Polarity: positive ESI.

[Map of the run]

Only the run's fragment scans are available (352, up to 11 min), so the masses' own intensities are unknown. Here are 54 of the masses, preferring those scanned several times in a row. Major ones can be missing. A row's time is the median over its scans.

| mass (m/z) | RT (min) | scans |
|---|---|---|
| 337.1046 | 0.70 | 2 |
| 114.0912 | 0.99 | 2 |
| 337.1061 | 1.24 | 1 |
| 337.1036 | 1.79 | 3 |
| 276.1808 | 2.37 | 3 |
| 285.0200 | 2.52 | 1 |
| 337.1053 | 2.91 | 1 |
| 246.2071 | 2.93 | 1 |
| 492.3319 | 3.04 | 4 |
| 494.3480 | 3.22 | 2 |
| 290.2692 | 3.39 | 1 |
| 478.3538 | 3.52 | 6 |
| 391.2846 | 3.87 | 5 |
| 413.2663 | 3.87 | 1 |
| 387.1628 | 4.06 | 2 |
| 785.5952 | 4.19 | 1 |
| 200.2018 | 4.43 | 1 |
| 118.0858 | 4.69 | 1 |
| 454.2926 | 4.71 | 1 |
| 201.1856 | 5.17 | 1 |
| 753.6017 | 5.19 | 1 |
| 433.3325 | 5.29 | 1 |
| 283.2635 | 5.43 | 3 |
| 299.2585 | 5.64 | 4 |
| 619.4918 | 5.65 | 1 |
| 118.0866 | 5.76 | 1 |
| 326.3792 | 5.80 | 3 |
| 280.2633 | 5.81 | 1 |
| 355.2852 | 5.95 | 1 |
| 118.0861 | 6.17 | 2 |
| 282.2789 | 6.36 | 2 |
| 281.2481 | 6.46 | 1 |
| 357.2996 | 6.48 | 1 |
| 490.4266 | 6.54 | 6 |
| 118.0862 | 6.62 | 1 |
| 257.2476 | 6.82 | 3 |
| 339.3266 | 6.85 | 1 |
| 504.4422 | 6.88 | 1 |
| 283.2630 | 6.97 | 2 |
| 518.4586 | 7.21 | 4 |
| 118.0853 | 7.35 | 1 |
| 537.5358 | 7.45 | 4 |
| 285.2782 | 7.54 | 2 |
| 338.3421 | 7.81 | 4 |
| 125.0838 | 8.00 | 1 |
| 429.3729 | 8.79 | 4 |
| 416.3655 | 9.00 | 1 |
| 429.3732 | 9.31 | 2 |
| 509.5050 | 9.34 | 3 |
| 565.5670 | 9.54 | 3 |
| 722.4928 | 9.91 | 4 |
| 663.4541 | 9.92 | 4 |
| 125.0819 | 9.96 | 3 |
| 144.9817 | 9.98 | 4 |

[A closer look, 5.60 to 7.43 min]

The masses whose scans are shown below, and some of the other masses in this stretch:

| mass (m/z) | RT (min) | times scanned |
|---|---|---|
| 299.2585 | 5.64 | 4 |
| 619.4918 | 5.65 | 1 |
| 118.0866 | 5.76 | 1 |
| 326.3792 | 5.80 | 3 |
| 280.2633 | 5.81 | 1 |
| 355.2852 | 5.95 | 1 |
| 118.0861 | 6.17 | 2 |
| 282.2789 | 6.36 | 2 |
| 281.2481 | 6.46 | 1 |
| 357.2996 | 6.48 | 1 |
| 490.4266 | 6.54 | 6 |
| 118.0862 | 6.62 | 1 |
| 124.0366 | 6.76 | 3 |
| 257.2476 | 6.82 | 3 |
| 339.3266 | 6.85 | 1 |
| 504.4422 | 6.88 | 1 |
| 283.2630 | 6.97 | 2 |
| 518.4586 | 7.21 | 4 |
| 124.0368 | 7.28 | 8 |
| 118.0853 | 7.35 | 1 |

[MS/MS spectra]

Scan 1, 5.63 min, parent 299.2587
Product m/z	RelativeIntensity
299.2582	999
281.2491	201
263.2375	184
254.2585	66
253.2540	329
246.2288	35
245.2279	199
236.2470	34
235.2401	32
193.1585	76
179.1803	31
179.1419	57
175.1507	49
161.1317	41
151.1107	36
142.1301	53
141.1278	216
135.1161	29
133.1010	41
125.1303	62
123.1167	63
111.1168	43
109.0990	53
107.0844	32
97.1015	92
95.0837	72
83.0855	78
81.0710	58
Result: Composition C18H35O3+; not identified further. This scan alone may not settle the call. Confidence 0.98.
Assigned peaks:
- 299.2582 C18H35O3+ precursor
- 281.2491 C18H33O2+ (H2O lost)
- 263.2375 C18H31O+ (2 H2O lost)
- 253.2540 C17H33O+ (CH2O2 lost)
- 235.2401 C17H31+ (CH2O2 + H2O lost)
- 179.1803 C13H23+
- 161.1317 C12H17+
- 151.1107 C10H15O+
- 141.1278 C9H17O+
- 135.1161 C10H15+
- 133.1010 C10H13+
- 123.1167 C9H15+
- 111.1168 C8H15+
- 107.0844 C8H11+
- 97.1015 C7H13+
- 83.0855 C6H11+

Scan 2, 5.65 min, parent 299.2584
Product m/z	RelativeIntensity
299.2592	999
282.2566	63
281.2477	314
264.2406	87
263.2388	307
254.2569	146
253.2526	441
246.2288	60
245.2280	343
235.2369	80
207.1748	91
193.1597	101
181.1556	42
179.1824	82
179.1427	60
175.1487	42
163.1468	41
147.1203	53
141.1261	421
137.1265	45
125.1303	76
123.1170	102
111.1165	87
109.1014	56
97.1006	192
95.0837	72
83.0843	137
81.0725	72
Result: Composition C18H35O3+; not identified further. This scan alone may not settle the call. Confidence 0.98.
Assigned peaks:
- 299.2592 C18H35O3+ precursor
- 281.2477 C18H33O2+ (H2O lost)
- 253.2526 C17H33O+ (CH2O2 lost)
- 163.1468 C12H19+
- 141.1261 C9H17O+
- 123.1170 C9H15+
- 111.1165 C8H15+
- 109.1014 C8H13+
- 97.1006 C7H13+
- 83.0843 C6H11+

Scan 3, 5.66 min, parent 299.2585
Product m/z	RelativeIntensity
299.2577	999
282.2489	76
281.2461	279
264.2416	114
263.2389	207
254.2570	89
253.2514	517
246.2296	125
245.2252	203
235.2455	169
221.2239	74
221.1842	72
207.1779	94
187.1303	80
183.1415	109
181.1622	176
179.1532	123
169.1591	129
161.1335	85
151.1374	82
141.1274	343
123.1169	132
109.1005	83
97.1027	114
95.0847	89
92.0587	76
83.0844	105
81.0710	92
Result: Composition C18H35O3+; not identified further.

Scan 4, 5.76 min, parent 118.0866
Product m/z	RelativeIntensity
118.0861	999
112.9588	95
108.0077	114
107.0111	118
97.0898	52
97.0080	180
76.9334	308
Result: Ion formula probably C5H12NO2+.

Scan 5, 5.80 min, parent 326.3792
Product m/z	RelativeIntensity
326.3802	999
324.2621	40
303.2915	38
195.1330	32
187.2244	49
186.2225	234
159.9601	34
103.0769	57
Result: Tentatively Didecyl-dimethylammonium, CCCCCCCCCC[N+](C)(C)CCCCCCCCCC or a related isomer (C22H48N, [M]+).

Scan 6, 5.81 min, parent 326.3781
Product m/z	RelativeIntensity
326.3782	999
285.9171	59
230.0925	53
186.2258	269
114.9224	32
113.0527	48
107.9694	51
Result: Ion formula probably C22H48N+.

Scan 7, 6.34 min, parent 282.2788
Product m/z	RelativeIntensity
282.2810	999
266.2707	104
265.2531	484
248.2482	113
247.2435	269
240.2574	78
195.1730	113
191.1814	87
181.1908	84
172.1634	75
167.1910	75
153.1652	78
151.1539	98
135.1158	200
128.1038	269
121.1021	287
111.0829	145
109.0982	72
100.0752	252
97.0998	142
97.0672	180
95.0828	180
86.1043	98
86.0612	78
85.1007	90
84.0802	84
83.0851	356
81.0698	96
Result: Composition C18H36NO+; not identified further.

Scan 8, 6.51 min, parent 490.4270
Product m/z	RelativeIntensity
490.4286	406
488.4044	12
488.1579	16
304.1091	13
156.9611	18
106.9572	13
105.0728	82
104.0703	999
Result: Fragments with one fitting formula: 104.0703 C4H10NO2+. Candidate ion formulas, none certain: C31H56NO3+ 0.37.

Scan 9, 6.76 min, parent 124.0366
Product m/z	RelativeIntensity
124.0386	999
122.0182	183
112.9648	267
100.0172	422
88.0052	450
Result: Ion formula probably C4H7NNaO2+. This scan alone may not settle the call.

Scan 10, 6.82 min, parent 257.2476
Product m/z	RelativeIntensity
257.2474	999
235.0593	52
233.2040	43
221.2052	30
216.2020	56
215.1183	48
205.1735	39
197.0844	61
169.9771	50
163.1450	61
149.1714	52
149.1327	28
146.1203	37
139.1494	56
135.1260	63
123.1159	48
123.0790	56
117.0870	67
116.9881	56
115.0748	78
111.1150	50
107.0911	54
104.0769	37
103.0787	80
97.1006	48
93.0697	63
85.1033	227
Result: Ion C16H33O2+, likely [M+H]+ of C16H32O2; structure open.

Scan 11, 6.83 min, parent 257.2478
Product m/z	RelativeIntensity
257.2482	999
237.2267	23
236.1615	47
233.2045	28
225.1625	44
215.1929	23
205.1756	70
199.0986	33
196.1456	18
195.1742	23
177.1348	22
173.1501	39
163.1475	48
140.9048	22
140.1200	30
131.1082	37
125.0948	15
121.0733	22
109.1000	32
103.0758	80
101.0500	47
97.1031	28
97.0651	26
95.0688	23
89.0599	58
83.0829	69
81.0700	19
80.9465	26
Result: Ion C16H33O2+, likely [M+H]+ of C16H32O2; structure open.

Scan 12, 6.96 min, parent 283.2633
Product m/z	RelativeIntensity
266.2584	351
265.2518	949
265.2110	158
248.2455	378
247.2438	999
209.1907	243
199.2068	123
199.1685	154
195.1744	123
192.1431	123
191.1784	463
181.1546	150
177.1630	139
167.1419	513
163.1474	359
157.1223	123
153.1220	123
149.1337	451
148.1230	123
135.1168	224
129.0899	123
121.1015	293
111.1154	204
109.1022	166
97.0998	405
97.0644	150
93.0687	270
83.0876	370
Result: Composition C18H35O2+; not identified further. This scan alone may not settle the call.

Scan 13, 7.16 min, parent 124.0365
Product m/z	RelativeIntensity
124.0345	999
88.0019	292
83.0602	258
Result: Ion formula probably C4H7NNaO2+. This scan alone may not settle the call.

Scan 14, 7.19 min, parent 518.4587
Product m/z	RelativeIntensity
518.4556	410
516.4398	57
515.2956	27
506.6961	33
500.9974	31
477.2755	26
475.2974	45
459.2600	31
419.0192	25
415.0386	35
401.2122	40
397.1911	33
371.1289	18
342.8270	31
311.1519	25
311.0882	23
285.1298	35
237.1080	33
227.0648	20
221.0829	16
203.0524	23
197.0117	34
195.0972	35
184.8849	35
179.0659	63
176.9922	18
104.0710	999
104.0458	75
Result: Fragments with one fitting formula: 104.0710 C4H10NO2+. Candidate ion formulas, none certain: C33H60NO3+ 0.35.

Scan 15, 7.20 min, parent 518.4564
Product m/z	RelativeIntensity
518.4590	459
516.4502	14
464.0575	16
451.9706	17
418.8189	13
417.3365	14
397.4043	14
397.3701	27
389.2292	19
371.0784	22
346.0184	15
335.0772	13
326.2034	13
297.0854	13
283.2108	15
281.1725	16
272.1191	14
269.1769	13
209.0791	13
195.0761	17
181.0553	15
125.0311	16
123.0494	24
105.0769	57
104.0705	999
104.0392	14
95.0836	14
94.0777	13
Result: Fragments with one fitting formula: 104.0705 C4H10NO2+. Candidate ion formulas, none certain: C33H60NO3+ 0.41.

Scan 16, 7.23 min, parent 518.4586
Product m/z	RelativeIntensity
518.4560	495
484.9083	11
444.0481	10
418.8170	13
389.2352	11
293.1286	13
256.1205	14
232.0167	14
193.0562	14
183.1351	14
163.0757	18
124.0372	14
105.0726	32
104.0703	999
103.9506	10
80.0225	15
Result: Fragments with one fitting formula: 104.0703 C4H10NO2+. Candidate ion formulas, none certain: C33H60NO3+ 0.64. The first would be C33H59NO3 as [M+H]+.

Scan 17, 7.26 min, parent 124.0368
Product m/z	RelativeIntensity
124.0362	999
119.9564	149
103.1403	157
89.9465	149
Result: Ion formula probably C4H7NNaO2+. This scan alone may not settle the call.

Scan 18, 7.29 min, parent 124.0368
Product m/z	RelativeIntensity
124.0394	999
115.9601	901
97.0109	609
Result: Ion formula probably C4H7NNaO2+. This scan alone may not settle the call.

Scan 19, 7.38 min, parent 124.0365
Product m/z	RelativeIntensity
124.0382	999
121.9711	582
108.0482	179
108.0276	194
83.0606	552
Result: Ion formula probably C4H7NNaO2+. This scan alone may not settle the call.

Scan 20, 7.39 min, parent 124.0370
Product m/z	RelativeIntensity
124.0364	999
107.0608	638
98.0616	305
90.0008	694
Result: Ion formula probably C4H7NNaO2+. This scan alone may not settle the call.

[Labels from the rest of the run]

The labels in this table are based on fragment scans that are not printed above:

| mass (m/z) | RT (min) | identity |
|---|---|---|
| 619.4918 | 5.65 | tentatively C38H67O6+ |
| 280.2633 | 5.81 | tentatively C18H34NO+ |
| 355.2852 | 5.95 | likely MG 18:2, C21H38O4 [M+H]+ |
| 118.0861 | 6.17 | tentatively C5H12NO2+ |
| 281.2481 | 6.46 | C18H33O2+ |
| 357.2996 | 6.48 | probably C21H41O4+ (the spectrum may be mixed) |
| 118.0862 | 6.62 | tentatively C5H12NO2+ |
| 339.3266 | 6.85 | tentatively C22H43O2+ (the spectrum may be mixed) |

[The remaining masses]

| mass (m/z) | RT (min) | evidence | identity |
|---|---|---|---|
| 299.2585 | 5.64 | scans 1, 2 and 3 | probably C18H35O3+ |
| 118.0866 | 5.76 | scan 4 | tentatively C5H12NO2+ |
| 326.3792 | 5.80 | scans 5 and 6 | tentatively Didecyl-dimethylammonium or an isomer, C22H48N [M]+, usually a lab contaminant |
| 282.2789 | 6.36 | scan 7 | probably C18H36NO+ |
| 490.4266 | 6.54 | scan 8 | unassigned |
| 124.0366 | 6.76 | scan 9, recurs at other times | tentatively C4H7NNaO2+ (perhaps background, or a peak's tail) |
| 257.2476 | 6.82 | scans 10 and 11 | probably C16H32O2 [M+H]+ |
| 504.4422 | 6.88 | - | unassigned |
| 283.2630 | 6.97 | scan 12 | probably C18H35O2+ |
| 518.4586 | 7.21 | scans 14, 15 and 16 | unassigned |
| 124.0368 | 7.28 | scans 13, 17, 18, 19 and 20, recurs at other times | tentatively C4H7NNaO2+ (perhaps background, or a peak's tail) |
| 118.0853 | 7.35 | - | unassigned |